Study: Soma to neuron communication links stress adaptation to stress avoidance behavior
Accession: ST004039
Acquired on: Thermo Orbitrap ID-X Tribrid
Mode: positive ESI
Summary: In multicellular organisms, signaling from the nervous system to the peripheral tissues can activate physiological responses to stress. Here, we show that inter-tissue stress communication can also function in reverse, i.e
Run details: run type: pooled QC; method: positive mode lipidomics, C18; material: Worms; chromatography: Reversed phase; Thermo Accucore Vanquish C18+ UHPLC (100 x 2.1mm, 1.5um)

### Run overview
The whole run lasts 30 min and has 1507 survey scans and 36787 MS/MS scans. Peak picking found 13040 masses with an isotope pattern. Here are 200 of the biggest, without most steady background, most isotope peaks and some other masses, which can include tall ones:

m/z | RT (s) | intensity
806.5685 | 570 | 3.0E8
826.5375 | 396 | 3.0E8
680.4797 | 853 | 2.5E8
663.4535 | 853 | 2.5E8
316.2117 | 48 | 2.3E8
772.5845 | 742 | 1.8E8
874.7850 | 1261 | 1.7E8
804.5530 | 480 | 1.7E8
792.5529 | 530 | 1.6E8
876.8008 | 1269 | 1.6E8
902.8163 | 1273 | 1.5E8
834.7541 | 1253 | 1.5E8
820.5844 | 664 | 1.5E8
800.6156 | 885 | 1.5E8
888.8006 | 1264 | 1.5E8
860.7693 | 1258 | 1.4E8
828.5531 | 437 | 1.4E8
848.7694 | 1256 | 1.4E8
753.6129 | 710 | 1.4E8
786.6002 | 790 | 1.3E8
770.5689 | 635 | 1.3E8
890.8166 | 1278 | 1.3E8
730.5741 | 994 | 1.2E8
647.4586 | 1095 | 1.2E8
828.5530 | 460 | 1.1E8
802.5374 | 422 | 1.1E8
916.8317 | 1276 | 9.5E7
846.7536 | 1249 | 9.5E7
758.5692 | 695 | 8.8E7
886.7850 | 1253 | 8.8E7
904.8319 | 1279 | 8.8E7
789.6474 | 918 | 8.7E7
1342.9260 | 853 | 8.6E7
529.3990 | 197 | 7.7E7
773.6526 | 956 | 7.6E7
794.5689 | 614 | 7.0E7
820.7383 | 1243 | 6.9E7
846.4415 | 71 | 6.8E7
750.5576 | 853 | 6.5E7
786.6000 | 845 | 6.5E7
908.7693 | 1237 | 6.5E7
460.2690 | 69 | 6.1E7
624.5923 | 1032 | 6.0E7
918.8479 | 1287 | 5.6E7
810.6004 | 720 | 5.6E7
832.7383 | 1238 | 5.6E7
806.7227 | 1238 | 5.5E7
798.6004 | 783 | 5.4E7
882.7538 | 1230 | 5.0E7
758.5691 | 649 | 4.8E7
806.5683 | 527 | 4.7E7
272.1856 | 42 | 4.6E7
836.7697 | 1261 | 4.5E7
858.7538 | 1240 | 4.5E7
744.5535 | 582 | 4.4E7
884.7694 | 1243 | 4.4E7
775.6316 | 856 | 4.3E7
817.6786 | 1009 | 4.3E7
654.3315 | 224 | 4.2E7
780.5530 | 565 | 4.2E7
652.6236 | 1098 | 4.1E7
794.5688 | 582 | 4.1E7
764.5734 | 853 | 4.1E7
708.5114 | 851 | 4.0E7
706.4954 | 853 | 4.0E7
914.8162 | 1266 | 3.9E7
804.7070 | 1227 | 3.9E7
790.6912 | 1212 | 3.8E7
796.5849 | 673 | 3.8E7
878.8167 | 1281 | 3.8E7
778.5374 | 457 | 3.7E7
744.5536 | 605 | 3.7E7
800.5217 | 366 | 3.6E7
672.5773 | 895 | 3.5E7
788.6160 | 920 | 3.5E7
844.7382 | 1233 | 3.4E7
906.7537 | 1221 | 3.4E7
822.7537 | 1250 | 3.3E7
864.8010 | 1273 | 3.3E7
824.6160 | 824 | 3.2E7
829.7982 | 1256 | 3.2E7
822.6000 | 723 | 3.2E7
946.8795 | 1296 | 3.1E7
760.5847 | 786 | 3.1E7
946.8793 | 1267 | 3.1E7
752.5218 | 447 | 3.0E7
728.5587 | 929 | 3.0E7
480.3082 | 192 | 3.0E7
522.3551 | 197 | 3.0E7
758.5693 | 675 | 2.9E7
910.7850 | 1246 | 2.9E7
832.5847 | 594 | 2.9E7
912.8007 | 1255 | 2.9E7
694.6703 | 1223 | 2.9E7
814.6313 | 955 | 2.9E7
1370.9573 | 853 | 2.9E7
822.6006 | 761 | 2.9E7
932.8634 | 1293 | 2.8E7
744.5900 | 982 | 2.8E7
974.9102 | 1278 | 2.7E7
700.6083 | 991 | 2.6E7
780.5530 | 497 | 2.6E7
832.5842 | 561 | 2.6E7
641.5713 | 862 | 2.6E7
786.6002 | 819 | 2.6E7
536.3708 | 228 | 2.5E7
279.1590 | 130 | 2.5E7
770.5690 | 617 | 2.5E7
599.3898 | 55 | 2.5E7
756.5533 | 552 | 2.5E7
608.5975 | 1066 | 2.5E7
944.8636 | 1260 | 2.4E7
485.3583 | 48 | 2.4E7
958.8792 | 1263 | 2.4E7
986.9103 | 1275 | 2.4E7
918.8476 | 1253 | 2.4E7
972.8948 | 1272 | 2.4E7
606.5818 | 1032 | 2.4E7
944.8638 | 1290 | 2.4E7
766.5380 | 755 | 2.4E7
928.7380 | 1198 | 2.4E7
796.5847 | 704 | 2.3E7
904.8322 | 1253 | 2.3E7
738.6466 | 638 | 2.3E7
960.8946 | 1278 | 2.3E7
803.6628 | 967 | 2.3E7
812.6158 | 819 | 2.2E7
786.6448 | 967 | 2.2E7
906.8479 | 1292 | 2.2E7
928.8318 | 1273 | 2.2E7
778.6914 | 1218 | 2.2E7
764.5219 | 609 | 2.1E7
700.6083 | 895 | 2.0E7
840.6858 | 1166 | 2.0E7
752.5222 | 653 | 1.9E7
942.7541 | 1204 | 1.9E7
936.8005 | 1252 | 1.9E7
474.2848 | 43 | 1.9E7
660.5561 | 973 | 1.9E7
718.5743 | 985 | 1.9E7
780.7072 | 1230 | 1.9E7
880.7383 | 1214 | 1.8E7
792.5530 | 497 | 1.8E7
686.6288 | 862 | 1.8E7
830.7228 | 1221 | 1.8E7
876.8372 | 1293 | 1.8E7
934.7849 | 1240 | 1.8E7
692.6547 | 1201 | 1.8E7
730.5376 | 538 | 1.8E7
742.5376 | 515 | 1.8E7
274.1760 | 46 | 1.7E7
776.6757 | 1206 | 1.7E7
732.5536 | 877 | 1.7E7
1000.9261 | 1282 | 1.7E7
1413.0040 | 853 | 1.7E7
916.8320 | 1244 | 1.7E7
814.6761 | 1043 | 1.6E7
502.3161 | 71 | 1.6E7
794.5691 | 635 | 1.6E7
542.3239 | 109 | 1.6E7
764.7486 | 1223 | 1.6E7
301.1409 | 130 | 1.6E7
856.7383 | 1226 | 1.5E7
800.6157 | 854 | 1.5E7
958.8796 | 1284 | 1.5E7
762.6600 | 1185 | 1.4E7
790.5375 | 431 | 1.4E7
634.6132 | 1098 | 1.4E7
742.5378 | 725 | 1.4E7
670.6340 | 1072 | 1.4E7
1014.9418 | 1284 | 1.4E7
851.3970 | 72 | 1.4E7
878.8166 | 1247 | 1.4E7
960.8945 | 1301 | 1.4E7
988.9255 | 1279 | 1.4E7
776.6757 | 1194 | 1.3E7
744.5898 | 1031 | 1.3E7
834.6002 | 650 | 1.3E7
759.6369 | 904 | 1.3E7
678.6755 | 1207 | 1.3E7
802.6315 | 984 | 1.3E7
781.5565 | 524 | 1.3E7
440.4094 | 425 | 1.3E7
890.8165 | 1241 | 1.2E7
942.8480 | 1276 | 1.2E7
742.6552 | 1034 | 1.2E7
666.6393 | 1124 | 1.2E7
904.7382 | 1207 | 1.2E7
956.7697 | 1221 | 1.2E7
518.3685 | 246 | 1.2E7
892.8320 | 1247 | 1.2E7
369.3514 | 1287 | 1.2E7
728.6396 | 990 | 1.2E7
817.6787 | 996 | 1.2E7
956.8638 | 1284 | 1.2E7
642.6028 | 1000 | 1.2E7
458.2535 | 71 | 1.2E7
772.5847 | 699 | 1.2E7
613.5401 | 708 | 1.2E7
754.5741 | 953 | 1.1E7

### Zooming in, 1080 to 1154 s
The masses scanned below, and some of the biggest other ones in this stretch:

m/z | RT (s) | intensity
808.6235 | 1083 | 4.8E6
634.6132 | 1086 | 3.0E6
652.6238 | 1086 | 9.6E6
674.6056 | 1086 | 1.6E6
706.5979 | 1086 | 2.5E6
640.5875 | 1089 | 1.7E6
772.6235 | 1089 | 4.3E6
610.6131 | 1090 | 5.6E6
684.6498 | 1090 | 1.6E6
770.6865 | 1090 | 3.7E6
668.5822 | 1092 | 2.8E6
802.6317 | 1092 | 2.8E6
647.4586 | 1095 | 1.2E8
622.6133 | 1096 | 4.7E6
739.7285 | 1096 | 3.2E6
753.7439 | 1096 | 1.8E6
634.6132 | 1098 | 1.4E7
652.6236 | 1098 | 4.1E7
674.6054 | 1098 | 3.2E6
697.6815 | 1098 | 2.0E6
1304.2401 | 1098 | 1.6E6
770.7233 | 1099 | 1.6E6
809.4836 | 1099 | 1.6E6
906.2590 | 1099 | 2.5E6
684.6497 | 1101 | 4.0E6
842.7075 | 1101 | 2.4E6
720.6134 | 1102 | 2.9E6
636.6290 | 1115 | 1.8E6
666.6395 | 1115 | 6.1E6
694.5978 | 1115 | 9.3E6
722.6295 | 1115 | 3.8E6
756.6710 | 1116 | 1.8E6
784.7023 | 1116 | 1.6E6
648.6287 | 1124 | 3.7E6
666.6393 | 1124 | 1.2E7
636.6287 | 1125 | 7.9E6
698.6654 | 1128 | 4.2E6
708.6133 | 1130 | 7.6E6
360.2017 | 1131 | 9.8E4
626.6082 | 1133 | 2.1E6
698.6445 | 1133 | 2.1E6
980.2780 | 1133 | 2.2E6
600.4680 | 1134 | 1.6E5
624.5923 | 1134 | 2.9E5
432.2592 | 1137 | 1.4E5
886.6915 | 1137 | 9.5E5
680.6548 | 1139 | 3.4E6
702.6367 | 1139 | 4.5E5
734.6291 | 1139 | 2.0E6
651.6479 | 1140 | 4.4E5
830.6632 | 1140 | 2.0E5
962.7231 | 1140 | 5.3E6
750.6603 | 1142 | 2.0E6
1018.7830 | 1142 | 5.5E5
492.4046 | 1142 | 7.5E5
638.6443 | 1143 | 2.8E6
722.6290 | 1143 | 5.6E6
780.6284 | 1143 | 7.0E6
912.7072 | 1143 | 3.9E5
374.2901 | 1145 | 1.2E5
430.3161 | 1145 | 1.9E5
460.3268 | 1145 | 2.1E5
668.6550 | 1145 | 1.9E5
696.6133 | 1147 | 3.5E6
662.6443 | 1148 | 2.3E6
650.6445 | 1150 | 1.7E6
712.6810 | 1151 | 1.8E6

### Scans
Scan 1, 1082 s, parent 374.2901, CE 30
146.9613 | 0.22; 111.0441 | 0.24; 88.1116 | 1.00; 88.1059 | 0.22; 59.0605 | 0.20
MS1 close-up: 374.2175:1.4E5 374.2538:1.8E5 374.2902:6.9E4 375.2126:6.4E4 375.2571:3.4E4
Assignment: Ranked ion formulas (unconfirmed): C20H40NO5+, score 0.61. The first would be C20H39NO5 as [M+H]+. Under C20H40NO5+: fragment formulas: 111.0441 C6H7O2+, 88.1116 C5H14N+. The spectrum may be mixed.

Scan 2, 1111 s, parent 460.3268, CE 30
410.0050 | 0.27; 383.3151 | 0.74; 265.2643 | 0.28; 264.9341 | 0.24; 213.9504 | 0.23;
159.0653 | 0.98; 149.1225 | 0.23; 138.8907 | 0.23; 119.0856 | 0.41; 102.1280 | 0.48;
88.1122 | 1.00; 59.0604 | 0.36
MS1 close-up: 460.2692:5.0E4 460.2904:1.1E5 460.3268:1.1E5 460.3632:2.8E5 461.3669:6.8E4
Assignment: Ranked ion formulas (unconfirmed): C24H46NO7+, score 0.64. Under C24H46NO7+: assigned product ions: 383.3151 C23H43O4+, 159.0653 C7H11O4+, 119.0856 C9H11+, 102.1280 C6H16N+, 88.1122 C5H14N+. The spectrum may be mixed.

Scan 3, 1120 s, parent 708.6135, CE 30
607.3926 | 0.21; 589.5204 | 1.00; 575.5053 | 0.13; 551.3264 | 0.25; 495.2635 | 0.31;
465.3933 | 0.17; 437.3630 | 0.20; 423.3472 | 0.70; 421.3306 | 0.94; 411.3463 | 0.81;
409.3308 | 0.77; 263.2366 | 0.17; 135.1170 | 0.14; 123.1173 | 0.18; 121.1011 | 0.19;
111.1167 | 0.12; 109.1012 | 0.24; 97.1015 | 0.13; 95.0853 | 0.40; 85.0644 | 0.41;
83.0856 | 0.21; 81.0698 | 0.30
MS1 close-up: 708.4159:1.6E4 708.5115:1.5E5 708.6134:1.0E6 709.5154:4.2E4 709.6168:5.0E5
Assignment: The ion is C43H82NO6+. Likely class: Glycerolipids.
Assigned peaks:
- 81.0698 C6H9+
- 83.0856 C6H11+
- 85.0644 C5H9O+
- 95.0853 C7H11+
- 97.1015 C7H13+
- 109.1012 C8H13+
- 111.1167 C8H15+
- 121.1011 C9H13+
- 123.1173 C9H15+
- 135.1170 C10H15+
- 263.2366 C18H31O+
- 409.3308 C25H45O4+
- 411.3463 C25H47O4+
- 421.3306 C26H45O4+
- 423.3472 C26H47O4+
- 465.3933 C29H53O4+
- 575.5053 C40H65NO+•
- 589.5204 C41H67NO+•

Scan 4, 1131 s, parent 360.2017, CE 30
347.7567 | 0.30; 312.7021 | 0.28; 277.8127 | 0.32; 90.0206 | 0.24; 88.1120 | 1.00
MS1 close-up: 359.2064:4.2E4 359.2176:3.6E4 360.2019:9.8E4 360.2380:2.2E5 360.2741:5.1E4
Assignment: The ion is C17H30NO7+. This ion alone may not settle the call. Much of the strong signal is not assigned to this ion. The spectrum may be mixed.

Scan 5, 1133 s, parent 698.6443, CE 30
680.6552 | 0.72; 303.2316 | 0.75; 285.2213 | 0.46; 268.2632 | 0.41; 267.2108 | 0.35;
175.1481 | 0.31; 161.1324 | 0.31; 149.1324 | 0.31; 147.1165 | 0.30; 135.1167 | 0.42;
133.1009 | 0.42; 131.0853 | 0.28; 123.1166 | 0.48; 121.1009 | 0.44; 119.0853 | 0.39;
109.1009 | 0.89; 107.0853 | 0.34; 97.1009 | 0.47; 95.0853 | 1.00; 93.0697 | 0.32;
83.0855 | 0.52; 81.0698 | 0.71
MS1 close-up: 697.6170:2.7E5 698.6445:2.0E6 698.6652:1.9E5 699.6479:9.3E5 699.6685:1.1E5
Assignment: Precursor ion composition C46H84NO3+; no structure assigned.
Assigned peaks:
- 81.0698 C6H9+
- 83.0855 C6H11+
- 93.0697 C7H9+
- 95.0853 C7H11+
- 97.1009 C7H13+
- 107.0853 C8H11+
- 109.1009 C8H13+
- 119.0853 C9H11+
- 121.1009 C9H13+
- 123.1166 C9H15+
- 131.0853 C10H11+
- 133.1009 C10H13+
- 135.1167 C10H15+
- 147.1165 C11H15+
- 149.1324 C11H17+
- 161.1324 C12H17+
- 175.1481 C13H19+
- 267.2108 C20H27+
- 268.2632 C17H34NO+
- 285.2213 C20H29O+
- 303.2316 C20H31O2+

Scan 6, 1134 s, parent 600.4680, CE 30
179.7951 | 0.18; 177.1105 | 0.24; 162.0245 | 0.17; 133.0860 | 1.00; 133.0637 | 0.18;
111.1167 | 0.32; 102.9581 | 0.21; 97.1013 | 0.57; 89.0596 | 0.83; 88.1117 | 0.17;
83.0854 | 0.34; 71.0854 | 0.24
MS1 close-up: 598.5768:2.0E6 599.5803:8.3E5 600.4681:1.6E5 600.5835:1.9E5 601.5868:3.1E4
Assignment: [M+NH4]+ of C30H62O10; probably Polidocanol, CCCCCCCCCCCCOCCOCCOCCOCCOCCOCCOCCOCCOCCO or a near isomer. Likely class: Organooxygen compounds. The spectrum may be mixed.
Assigned peaks:
- 71.0854 C5H11+
- 83.0854 C6H11+
- 89.0596 C4H9O2+
- 97.1013 C7H13+
- 111.1167 C8H15+
- 133.0637 C9H9O+
- 133.0860 C6H13O3+

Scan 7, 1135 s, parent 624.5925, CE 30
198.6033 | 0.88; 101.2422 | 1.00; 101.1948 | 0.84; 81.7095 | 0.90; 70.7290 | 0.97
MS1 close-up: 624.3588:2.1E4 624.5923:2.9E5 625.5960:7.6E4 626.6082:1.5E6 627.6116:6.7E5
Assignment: The ion is C39H78NO4+. A better scan would help confirm this. Much of the strong signal is not assigned to this ion.

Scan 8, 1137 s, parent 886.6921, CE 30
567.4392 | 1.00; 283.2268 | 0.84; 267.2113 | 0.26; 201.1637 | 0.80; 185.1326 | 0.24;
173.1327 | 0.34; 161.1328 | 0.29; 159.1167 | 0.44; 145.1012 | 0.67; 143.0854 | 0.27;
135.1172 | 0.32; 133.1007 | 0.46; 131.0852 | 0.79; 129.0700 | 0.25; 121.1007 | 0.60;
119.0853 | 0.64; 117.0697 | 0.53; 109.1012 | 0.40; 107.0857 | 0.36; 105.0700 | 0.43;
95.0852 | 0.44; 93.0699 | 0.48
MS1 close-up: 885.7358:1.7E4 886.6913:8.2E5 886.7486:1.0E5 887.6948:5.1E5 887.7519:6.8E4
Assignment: triacylglycerol; TG 54:11; C57H88O6; [M+NH4]+. Sum composition; the individual chains are not resolved.
Assigned peaks:
- 93.0699 C7H9+
- 95.0852 C7H11+
- 105.0700 C8H9+
- 107.0857 C8H11+
- 109.1012 C8H13+
- 117.0697 C9H9+
- 119.0853 C9H11+
- 121.1007 C9H13+
- 129.0700 C10H9+
- 131.0852 C10H11+
- 133.1007 C10H13+
- 135.1172 C10H15+
- 143.0854 C11H11+
- 145.1012 C11H13+
- 159.1167 C12H15+
- 161.1328 C12H17+
- 173.1327 C13H17+
- 185.1326 C14H17+
- 201.1637 C15H21+
- 283.2268 C17H31O3+
- 567.4392 C37H59O4+

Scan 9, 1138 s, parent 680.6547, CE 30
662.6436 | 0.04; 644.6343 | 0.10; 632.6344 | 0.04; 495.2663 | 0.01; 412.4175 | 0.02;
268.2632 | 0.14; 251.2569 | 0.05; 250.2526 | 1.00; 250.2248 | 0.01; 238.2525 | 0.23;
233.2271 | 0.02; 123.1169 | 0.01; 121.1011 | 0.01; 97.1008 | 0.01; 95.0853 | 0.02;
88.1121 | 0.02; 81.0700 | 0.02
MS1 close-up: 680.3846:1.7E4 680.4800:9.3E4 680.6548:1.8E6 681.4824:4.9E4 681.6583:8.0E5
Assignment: The ion is C43H86NO4+. Likely class: Sphingolipids.
Assigned peaks:
- 238.2525 C16H32N+
- 250.2526 C17H32N+
- 268.2632 C17H34NO+
- 644.6343 C43H82NO2+

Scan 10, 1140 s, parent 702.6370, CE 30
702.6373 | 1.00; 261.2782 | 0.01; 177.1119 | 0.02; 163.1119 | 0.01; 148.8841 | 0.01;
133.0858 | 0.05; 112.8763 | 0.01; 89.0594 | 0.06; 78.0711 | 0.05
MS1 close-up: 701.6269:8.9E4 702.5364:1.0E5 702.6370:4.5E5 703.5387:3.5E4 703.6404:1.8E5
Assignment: Probably Cer 43:1;O3, C43H85NO4, as [M+Na]+. This ion alone may not settle the call.
Assigned peaks:
- 163.1119 C11H15O+
- 702.6373 precursor

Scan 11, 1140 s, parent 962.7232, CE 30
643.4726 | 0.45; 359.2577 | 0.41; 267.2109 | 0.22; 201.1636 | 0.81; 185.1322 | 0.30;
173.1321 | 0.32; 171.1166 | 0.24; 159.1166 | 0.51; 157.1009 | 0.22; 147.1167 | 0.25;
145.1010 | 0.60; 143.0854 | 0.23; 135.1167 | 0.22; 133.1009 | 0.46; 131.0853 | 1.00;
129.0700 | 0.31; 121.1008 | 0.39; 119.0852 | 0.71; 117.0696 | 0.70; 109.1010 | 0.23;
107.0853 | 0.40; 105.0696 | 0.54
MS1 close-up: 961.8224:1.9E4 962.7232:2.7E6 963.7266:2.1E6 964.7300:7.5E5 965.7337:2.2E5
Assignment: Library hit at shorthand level: TG 60:15 | C63H92O6 | [M+NH4]+. Sum composition; the individual chains are not resolved. Belongs to triacylglycerol.
Assigned peaks:
- 105.0696 C8H9+
- 107.0853 C8H11+
- 109.1010 C8H13+
- 117.0696 C9H9+
- 119.0852 C9H11+
- 121.1008 C9H13+
- 129.0700 C10H9+
- 131.0853 C10H11+
- 133.1009 C10H13+
- 135.1167 C10H15+
- 143.0854 C11H11+
- 145.1010 C11H13+
- 147.1167 C11H15+
- 157.1009 C12H13+
- 159.1166 C12H15+
- 171.1166 C13H15+
- 173.1321 C13H17+
- 185.1322 C14H17+
- 201.1636 C15H21+
- 267.2109 C20H27+
- 359.2577 C23H35O3+
- 643.4726 C43H63O4+

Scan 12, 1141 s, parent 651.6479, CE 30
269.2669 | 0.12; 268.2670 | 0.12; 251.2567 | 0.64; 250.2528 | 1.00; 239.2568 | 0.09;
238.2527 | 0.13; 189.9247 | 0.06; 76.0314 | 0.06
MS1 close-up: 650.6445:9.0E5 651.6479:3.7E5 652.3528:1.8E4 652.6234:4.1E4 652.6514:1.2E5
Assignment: [M+H]+ of Cer 42:1;O2, C42H83NO3. The selected precursor is its M+1 isotope peak.

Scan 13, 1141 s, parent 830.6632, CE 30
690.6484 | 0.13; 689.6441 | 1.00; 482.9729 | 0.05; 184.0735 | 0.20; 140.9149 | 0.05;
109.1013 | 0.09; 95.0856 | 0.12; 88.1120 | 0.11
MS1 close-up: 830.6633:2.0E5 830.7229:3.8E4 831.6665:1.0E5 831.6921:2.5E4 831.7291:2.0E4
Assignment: The ion is C47H93NO8P+. Likely class: Glycerophospholipids.
Assigned peaks:
- 88.1120 C5H14N+
- 95.0856 C7H11+
- 109.1013 C8H13+
- 184.0735 C5H15NO4P+
- 689.6441 C45H85O4+

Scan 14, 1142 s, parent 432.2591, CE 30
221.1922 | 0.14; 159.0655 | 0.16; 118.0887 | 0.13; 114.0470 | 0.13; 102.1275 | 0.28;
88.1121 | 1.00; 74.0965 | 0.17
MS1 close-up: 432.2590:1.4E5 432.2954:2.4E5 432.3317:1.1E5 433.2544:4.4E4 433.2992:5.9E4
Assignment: Fragments with one fitting formula: 102.1275 C6H16N+, 88.1121 C5H14N+, 74.0965 C4H12N+. The spectrum may be mixed.

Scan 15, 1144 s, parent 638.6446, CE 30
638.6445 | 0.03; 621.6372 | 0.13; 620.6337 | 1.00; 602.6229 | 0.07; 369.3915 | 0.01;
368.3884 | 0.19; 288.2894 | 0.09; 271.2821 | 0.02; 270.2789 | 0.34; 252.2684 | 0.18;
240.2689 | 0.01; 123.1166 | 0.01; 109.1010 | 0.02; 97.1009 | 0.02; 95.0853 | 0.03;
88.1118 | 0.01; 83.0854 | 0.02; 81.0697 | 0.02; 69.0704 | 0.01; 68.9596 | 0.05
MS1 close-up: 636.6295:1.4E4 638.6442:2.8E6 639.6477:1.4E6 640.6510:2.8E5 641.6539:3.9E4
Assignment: C41H84NO3+; most likely C41H83NO3 as [M+H]+. No structure assigned. Likely class: Sphingolipids.
Assigned peaks:
- 252.2684 C17H34N+
- 270.2789 C17H36NO+
- 288.2894 C17H38NO2+
- 368.3884 C24H50NO+
- 602.6229 C41H80NO+
- 620.6337 C41H82NO2+
- 638.6445 precursor

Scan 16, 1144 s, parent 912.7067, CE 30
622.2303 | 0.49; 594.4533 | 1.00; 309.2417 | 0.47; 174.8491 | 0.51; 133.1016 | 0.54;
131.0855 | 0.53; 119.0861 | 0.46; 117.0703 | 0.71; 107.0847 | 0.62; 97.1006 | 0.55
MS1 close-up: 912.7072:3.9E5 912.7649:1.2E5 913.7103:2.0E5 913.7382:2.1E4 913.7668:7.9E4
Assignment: Best ion formula, uncertain: C59H94NO6+.
Assigned peaks:
- 97.1006 C7H13+
- 107.0847 C8H11+
- 117.0703 C9H9+
- 119.0861 C9H11+
- 131.0855 C10H11+
- 133.1016 C10H13+
- 309.2417 C19H33O3+

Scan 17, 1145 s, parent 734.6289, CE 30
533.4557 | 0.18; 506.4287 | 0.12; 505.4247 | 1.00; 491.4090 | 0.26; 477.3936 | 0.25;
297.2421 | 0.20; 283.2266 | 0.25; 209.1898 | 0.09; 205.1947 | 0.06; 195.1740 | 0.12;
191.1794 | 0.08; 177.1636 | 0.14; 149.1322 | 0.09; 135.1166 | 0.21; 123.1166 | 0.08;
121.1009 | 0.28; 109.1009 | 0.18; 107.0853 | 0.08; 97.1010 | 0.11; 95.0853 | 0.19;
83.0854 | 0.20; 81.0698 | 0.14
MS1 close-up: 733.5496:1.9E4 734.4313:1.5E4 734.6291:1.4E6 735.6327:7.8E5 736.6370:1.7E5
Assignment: triacylglycerol; TG 42:3; C45H80O6; [M+NH4]+.
Assigned peaks:
- 81.0698 C6H9+
- 83.0854 C6H11+
- 95.0853 C7H11+
- 97.1010 C7H13+
- 107.0853 C8H11+
- 109.1009 C8H13+
- 121.1009 C9H13+
- 123.1166 C9H15+
- 135.1166 C10H15+
- 149.1322 C11H17+
- 177.1636 C13H21+
- 191.1794 C14H23+
- 195.1740 C13H23O+
- 205.1947 C15H25+
- 209.1898 C14H25O+
- 283.2266 C17H31O3+
- 297.2421 C18H33O3+
- 477.3936 C30H53O4+
- 491.4090 C31H55O4+
- 505.4247 C32H57O4+
- 533.4557 C34H61O4+

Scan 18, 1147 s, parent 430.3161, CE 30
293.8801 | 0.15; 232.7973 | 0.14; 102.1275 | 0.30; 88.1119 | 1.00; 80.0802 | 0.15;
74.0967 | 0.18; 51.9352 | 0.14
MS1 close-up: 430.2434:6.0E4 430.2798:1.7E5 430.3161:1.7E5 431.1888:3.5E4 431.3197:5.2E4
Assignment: Ranked ion formulas (unconfirmed): C23H44NO6+, score 0.75. Under C23H44NO6+: assigned product ions: 102.1275 C6H16N+, 88.1119 C5H14N+, 74.0967 C4H12N+. The spectrum may be mixed.

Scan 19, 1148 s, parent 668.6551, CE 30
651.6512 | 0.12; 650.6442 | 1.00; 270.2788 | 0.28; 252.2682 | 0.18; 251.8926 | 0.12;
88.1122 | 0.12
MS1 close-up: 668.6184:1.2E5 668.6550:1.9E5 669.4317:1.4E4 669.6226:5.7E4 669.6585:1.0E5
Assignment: C42H86NO4+; most likely C42H85NO4 as [M+H]+. No structure assigned. Likely class: Sphingolipids.
Assigned peaks:
- 88.1122 C5H14N+
- 252.2682 C17H34N+
- 270.2788 C17H36NO+
- 650.6442 C42H84NO3+

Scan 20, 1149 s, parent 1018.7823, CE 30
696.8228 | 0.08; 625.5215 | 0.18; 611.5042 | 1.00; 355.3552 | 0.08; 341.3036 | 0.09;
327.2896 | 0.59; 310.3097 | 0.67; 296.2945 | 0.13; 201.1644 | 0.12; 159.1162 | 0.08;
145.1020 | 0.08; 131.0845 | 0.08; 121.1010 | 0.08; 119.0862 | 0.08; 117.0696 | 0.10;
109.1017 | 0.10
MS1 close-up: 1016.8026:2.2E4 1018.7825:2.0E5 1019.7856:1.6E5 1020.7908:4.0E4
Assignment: C60H109NO9P+; most likely C60H108NO9P as [M+H]+. No structure assigned. Likely class: Glycerophospholipids.
Assigned peaks:
- 109.1017 C8H13+
- 117.0696 C9H9+
- 119.0862 C9H11+
- 121.1010 C9H13+
- 131.0845 C10H11+
- 159.1162 C12H15+
- 296.2945 C19H38NO+
- 310.3097 C20H40NO+
- 327.2896 C20H39O3+
- 341.3036 C21H41O3+
Chance of each structure for C60H108NO9P [M+H]+:
- CCC=CCC=CCC=CCC=CCC=CCCCC(=O)OC(COC(=O)CCCCCCCCCCCCCCCC)COP(=O)(O)OCCNC(=O)CCCCCCCCCCCCCCCCC, p=27%
- CCC=CCC=CCC=CCC=CCC=CCCCC(=O)OCC(COP(=O)(O)OCCNC(=O)CCCCCCCCCCCCCCCCC)OC(=O)CCCCCCCCCCCCCCCC, p=22%
- something else, p=51%

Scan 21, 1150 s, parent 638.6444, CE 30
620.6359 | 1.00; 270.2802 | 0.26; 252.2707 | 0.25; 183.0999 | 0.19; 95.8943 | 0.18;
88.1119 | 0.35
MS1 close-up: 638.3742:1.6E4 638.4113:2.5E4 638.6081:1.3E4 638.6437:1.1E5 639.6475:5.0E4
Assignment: The ion is C41H84NO3+. A better scan would help confirm this.

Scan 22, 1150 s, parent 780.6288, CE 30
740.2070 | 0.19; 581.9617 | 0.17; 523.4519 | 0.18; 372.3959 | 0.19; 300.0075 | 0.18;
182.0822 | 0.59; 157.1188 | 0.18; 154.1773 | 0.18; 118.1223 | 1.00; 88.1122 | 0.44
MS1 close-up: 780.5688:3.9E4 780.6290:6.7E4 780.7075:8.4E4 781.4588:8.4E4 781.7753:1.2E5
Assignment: Fragments with one fitting formula: 118.1223 C6H16NO+, 88.1122 C5H14N+. The spectrum may be mixed.

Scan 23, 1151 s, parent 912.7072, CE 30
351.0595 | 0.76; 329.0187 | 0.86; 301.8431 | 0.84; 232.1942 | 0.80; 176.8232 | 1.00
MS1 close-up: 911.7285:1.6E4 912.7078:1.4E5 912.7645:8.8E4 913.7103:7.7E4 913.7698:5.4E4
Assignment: Best ion formula, uncertain: C59H94NO6+. A better scan would help confirm this. Much of the strong signal is not assigned to this ion.

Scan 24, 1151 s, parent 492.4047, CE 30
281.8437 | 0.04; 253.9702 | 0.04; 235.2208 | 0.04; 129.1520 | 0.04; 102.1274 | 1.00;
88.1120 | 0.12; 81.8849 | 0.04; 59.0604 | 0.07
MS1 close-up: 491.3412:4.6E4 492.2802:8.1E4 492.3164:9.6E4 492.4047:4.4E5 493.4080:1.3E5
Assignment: Best ion formula, uncertain: C30H54NO4+.
Assigned peaks:
- 88.1120 C5H14N+
- 102.1274 C6H16N+

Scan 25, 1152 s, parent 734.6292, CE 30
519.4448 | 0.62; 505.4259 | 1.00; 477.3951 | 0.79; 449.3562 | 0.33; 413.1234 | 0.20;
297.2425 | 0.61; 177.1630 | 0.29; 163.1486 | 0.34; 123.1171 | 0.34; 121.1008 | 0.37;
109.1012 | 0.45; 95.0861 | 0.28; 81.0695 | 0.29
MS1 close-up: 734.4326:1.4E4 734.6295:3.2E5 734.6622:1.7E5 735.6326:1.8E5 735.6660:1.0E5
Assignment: The ion is C45H84NO6+.
Assigned peaks:
- 81.0695 C6H9+
- 95.0861 C7H11+
- 109.1012 C8H13+
- 121.1008 C9H13+
- 123.1171 C9H15+
- 163.1486 C12H19+
- 177.1630 C13H21+
- 297.2425 C18H33O3+

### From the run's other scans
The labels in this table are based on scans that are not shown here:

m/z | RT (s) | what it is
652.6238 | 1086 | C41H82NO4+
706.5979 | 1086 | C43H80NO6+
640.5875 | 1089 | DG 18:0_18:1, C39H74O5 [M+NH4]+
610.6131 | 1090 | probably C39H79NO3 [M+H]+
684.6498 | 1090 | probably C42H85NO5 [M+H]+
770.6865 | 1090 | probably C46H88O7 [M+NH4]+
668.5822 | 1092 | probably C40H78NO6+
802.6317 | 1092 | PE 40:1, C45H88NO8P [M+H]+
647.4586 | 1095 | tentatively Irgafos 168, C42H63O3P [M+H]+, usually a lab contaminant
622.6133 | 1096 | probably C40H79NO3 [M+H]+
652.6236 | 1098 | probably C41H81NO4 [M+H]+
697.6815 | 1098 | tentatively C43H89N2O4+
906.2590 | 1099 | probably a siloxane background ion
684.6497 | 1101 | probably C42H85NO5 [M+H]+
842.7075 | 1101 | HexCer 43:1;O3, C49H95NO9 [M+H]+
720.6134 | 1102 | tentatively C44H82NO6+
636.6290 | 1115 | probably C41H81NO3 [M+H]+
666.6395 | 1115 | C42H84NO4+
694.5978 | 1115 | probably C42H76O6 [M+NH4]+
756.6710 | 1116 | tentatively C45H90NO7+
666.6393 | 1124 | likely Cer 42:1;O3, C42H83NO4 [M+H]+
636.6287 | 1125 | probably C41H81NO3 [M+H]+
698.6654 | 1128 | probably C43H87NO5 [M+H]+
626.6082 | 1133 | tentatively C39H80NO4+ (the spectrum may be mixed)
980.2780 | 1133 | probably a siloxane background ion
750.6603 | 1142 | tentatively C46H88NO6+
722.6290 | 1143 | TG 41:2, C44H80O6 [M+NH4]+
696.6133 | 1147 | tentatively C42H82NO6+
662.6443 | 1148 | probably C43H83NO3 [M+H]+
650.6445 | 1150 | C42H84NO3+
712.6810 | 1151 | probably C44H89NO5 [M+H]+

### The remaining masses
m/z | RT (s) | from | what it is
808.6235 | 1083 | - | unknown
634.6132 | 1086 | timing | probably [M+H-H2O]+ of the molecule that gives 652.6238 (C41H81NO4)
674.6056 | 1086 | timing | probably [M+Na]+ of the molecule that gives 652.6238 (C41H81NO4)
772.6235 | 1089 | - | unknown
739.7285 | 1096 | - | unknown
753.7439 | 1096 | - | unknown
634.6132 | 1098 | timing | probably [M+H-H2O]+ of the molecule that gives 652.6236 (C41H81NO4)
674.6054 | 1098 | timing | probably [M+Na]+ of the molecule that gives 652.6236 (C41H81NO4)
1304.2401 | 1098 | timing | probably [2M+H]+ of the molecule that gives 652.6236 (C41H81NO4)
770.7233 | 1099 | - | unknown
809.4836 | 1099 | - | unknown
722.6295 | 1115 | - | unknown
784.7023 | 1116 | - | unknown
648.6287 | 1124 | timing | probably [M+H-H2O]+ of the molecule that gives 666.6393 (likely Cer 42:1;O3)
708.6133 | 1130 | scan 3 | C43H82NO6+
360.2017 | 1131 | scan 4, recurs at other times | probably C17H30NO7+ (the spectrum may be mixed) (perhaps background, or a peak's tail)
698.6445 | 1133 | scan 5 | C46H84NO3+
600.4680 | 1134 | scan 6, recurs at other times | likely Polidocanol or an isomer, C30H62O10 [M+NH4]+ (the spectrum may be mixed), usually a lab contaminant (perhaps background, or a peak's tail)
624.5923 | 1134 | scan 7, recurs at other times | probably C39H78NO4+ (the spectrum may be mixed) (perhaps background, or a peak's tail)
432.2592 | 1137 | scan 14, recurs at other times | unknown (perhaps background, or a peak's tail)
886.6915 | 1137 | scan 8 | TG 54:11, C57H88O6 [M+NH4]+
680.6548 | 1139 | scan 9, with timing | probably [M+H]+ of the molecule that gives 702.6367 (likely Cer 43:1;O3)
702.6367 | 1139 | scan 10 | likely Cer 43:1;O3, C43H85NO4 [M+Na]+
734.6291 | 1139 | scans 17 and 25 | TG 42:3, C45H80O6 [M+NH4]+
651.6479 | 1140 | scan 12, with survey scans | probably an isotope peak of 650.6446
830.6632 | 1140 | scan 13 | C47H93NO8P+
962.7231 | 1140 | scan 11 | putatively TG 60:15, C63H92O6 [M+NH4]+
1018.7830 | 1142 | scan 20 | probably C60H108NO9P [M+H]+
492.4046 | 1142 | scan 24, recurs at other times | tentatively C30H54NO4+ (perhaps background, or a peak's tail)
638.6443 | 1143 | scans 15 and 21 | probably C41H83NO3 [M+H]+
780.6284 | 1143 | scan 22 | unknown
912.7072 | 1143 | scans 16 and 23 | tentatively C59H94NO6+
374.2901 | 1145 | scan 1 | unknown
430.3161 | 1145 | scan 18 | unknown
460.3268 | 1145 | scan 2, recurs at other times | unknown (perhaps background, or a peak's tail)
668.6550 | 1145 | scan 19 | probably C42H85NO4 [M+H]+

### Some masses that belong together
- At 1086 s, 3 masses probably come from one molecule, C41H81NO4: 652.6238 [M+H]+, 674.6056 [M+Na]+ and 634.6132 [M+H-H2O]+.
- At 1098 s, 4 masses probably come from one molecule, C41H81NO4: 652.6236 [M+H]+, 674.6054 [M+Na]+, 634.6132 [M+H-H2O]+ and 1304.2401 [2M+H]+.
- At 1124 s, 2 masses probably come from one molecule, likely Cer 42:1;O3 (C42H83NO4): 666.6393 [M+H]+ and 648.6287 [M+H-H2O]+.
- At 1139 s, 2 masses probably come from one molecule, likely Cer 43:1;O3 (C43H85NO4): 702.6367 [M+Na]+ and 680.6548 [M+H]+.